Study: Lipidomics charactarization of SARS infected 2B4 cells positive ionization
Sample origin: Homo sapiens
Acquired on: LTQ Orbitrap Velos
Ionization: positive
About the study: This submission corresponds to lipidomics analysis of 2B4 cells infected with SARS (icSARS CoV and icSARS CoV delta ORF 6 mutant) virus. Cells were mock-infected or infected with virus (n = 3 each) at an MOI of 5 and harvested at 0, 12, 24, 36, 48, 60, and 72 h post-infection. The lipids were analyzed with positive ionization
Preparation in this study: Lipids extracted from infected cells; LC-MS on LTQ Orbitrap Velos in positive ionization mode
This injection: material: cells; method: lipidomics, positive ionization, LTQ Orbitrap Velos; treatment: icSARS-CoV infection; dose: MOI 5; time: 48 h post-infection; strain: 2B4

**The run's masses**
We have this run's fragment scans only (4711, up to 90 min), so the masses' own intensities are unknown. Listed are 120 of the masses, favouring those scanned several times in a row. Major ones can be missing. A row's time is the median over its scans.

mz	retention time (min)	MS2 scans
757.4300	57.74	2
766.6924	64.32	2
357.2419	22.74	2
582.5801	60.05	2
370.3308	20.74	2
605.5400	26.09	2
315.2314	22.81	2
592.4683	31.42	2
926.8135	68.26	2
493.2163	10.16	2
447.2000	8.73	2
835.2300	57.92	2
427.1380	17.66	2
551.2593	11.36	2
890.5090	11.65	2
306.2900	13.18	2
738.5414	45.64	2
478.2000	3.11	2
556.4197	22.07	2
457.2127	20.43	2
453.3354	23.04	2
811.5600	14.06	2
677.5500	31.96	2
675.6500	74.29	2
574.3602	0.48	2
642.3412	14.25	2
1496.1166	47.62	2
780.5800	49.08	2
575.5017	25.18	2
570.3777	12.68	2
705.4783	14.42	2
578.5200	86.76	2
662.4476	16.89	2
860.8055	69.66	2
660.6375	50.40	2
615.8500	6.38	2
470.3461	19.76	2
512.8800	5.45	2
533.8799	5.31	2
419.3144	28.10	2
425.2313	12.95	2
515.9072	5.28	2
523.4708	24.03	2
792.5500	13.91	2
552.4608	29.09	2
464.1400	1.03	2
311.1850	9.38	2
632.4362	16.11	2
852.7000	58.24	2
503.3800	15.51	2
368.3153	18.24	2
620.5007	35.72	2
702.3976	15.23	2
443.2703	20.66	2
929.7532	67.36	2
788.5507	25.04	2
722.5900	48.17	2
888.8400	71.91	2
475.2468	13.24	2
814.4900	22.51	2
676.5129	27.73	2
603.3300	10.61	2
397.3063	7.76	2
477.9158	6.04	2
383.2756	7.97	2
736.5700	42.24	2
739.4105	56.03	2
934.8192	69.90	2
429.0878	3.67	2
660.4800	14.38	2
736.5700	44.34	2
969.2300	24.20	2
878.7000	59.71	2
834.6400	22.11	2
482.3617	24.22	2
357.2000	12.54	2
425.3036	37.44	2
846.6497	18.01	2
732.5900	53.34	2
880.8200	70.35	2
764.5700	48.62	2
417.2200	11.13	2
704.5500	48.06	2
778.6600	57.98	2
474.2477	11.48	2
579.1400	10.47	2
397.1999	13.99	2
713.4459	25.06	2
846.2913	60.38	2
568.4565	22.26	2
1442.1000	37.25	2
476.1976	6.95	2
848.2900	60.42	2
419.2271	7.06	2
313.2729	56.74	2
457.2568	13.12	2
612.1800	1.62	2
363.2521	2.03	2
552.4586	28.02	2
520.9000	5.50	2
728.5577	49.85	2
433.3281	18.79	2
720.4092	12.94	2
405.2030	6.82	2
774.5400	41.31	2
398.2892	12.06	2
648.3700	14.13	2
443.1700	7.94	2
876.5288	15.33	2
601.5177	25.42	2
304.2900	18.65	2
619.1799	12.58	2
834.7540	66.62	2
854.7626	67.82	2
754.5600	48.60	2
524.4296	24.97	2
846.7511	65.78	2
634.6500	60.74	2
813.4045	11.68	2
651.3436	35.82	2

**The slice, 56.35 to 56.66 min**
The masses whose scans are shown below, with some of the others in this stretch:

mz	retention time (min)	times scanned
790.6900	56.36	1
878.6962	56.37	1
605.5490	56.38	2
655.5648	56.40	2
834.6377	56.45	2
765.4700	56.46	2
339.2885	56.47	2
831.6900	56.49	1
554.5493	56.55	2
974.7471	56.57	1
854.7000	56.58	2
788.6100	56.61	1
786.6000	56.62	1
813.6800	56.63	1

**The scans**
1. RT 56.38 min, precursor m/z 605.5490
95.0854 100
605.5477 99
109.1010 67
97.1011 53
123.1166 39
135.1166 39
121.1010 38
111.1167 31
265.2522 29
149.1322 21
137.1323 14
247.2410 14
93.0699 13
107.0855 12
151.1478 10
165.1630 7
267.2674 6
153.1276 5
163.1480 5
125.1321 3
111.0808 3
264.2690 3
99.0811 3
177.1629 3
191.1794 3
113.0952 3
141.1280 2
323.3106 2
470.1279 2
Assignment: C39H73O4+; most likely C39H74O5 as [M+H-H2O]+. No structure assigned. Estimated probability 0.95. Likely class: Glycerolipids.
Annotated peaks:
  93.0699 C7H9+
  95.0854 C7H11+
  97.1011 C7H13+
  107.0855 C8H11+
  109.1010 C8H13+
  111.1167 C8H15+
  121.1010 C9H13+
  123.1166 C9H15+
  135.1166 C10H15+
  137.1323 C10H17+
  149.1322 C11H17+
  151.1478 C11H19+
  153.1276 C10H17O+
  163.1480 C12H19+
  165.1630 C12H21+
  247.2410 C18H31+
  265.2522 C18H33O+
  267.2674 C18H35O+
  605.5477 precursor

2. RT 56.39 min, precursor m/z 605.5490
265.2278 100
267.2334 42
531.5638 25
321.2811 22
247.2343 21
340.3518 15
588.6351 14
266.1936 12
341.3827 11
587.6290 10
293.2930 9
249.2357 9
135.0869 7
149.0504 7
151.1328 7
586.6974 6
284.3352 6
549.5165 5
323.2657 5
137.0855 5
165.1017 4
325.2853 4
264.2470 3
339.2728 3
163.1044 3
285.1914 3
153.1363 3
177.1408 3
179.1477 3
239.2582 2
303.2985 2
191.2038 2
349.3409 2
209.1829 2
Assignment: Tentative composition C39H73O4+. This scan alone may not settle the call.

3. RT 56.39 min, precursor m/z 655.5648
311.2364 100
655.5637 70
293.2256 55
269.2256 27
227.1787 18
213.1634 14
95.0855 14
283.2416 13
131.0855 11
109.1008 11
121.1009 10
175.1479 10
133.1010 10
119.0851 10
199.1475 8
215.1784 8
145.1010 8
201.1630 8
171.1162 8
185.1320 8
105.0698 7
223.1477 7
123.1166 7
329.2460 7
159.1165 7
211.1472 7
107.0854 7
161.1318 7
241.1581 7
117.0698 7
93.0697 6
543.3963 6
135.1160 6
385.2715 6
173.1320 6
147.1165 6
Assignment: Ion formula C43H75O4+; adduct and structure open. Estimated probability 0.99. Likely class: Glycerolipids.
Annotated peaks:
  93.0697 C7H9+
  95.0855 C7H11+
  105.0698 C8H9+
  107.0854 C8H11+
  109.1008 C8H13+
  117.0698 C9H9+
  119.0851 C9H11+
  121.1009 C9H13+
  123.1166 C9H15+
  131.0855 C10H11+
  133.1010 C10H13+
  135.1160 C10H15+
  145.1010 C11H13+
  147.1165 C11H15+
  159.1165 C12H15+
  161.1318 C12H17+
  171.1162 C13H15+
  173.1320 C13H17+
  175.1479 C13H19+
  185.1320 C14H17+
  199.1475 C15H19+
  201.1630 C15H21+
  211.1472 C16H19+
  213.1634 C16H21+
  215.1784 C16H23+
  223.1477 C17H19+
  227.1787 C17H23+
  241.1581 C17H21O+
  269.2256 C20H29+
  283.2416 C21H31+
  293.2256 C22H29+
  311.2364 C22H31O+
  329.2460 C22H33O2+
  385.2715 C25H37O3+
  655.5637 precursor

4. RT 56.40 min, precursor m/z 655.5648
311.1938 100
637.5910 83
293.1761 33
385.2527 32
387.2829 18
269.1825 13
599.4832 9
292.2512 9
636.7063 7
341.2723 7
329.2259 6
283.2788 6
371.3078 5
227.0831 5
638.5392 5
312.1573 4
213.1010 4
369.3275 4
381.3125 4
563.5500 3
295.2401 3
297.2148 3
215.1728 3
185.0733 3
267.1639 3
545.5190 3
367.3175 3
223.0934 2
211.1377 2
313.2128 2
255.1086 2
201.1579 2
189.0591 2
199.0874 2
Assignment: Ion formula C43H75O4+; adduct and structure open. This scan alone may not settle the call. Much of the strong signal is not assigned to this ion.

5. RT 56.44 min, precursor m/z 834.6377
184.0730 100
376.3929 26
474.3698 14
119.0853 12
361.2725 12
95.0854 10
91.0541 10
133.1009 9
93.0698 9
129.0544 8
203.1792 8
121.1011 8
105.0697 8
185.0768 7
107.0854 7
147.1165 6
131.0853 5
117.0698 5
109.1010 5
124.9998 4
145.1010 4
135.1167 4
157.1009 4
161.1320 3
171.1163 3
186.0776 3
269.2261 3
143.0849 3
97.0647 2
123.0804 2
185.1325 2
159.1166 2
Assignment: Ion formula C49H89NO7P+; adduct and structure open. Estimated probability 0.93. Likely class: Glycerophospholipids.
Annotated peaks:
  91.0541 C7H7+
  93.0698 C7H9+
  95.0854 C7H11+
  105.0697 C8H9+
  107.0854 C8H11+
  109.1010 C8H13+
  117.0698 C9H9+
  119.0853 C9H11+
  121.1011 C9H13+
  124.9998 C2H6O4P+
  129.0544 C6H9O3+
  131.0853 C10H11+
  133.1009 C10H13+
  145.1010 C11H13+
  147.1165 C11H15+
  184.0730 C5H15NO4P+
  203.1792 C15H23+
  361.2725 C23H37O3+
  376.3929 C26H50N+
  474.3698 C26H53NO4P+

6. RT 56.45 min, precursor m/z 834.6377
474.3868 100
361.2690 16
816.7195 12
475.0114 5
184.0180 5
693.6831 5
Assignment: Ion formula C49H89NO7P+; adduct and structure open. Estimated probability 0.91. Likely class: Glycerophospholipids. This scan alone may not settle the call.

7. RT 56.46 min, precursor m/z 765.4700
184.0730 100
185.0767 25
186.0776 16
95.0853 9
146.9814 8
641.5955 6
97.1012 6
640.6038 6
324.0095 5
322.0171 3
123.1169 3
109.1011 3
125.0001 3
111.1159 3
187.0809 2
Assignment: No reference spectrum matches. No formula scored well. Low-mass fragments fit 97.1012 C7H13+, 95.0853 C7H11+.

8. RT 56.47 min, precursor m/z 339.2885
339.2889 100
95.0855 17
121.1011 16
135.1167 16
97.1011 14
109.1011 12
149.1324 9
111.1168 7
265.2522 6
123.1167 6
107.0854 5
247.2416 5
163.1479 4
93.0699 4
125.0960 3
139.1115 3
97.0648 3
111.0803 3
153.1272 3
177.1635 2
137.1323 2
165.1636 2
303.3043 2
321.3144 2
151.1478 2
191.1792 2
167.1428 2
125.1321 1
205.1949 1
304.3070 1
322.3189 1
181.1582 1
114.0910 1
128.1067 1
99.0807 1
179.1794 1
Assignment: Ion formula C21H39O3+; adduct and structure open. Estimated probability 1.00.
Annotated peaks:
  93.0699 C7H9+
  95.0855 C7H11+
  97.0648 C6H9O+
  97.1011 C7H13+
  107.0854 C8H11+
  109.1011 C8H13+
  111.0803 C7H11O+
  111.1168 C8H15+
  121.1011 C9H13+
  123.1167 C9H15+
  125.0960 C8H13O+
  125.1321 C9H17+
  135.1167 C10H15+
  137.1323 C10H17+
  139.1115 C9H15O+
  149.1324 C11H17+
  151.1478 C11H19+
  153.1272 C10H17O+
  163.1479 C12H19+
  165.1636 C12H21+
  167.1428 C11H19O+
  177.1635 C13H21+
  181.1582 C12H21O+
  191.1792 C14H23+
  205.1949 C15H25+
  247.2416 C18H31+ (C3H8O3 lost)
  265.2522 C18H33O+ (C3H6O2 lost)
  339.2889 precursor

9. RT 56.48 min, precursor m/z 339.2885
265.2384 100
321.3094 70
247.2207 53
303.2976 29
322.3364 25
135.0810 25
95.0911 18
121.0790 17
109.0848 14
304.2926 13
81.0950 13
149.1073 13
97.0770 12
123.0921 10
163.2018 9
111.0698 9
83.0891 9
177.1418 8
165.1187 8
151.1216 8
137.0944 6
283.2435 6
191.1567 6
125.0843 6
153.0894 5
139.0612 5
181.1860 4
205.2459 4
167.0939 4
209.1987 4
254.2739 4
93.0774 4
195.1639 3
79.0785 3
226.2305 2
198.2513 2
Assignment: Ion formula C21H39O3+; adduct and structure open. This scan alone may not settle the call. Much of the strong signal is not assigned to this ion.

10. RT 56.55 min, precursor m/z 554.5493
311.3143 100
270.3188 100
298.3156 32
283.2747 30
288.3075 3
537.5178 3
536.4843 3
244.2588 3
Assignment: Tentative composition C35H72NO3+.

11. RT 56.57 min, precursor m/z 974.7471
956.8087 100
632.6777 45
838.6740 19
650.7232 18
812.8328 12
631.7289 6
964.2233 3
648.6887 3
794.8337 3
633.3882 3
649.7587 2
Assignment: Tentative composition C54H104NO13+. This scan alone may not settle the call. Much of the strong signal is not assigned to this ion.

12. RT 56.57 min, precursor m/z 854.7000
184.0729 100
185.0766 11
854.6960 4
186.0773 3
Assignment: ether phosphatidylcholine; PC O-42:3; C50H96NO7P; [M+H]+. Sum composition; the individual chains are not resolved.
Annotated peaks:
  184.0729 C5H15NO4P+
  854.6960 precursor

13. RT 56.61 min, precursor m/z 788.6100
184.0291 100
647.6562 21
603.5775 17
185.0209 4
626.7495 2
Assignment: Tentative composition C44H87NO8P+. This scan alone may not settle the call. Estimated probability 0.71.
Annotated peaks:
  184.0291 C8H9O3P+•
  185.0209 C4H10O6P+

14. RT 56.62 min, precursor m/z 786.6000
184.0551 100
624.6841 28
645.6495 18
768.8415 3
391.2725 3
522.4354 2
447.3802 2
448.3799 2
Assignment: Tentative composition C44H85NO8P+. This scan alone may not settle the call. Much of the strong signal is not assigned to this ion.

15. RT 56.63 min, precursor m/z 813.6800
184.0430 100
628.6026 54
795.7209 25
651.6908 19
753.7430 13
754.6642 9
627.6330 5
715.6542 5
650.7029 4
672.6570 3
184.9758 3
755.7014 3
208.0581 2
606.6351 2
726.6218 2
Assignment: A weak lead: SM 42:2;O2, C47H93N2O6P, [M+H]+. This scan alone may not settle the call. Estimated probability 0.57.
Annotated peaks:
  628.6026 C42H78NO2+

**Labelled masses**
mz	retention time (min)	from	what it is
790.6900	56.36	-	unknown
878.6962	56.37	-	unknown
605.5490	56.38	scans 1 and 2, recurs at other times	probably C39H74O5 [M+H-H2O]+ (perhaps background, or a peak's tail)
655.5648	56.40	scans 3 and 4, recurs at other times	C43H75O4+ (perhaps background, or a peak's tail)
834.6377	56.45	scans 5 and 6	C49H89NO7P+
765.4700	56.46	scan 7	unknown
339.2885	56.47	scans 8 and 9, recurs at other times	C21H39O3+ (perhaps background, or a peak's tail)
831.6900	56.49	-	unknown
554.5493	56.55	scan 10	tentatively C35H72NO3+
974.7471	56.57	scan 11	tentatively C54H104NO13+ (the spectrum may be mixed)
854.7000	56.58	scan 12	PC O-42:3, C50H96NO7P [M+H]+
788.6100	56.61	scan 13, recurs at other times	tentatively C44H87NO8P+ (perhaps background, or a peak's tail)
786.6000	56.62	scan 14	tentatively C44H85NO8P+ (the spectrum may be mixed)
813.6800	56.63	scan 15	tentatively SM 42:2;O2, C47H93N2O6P [M+H]+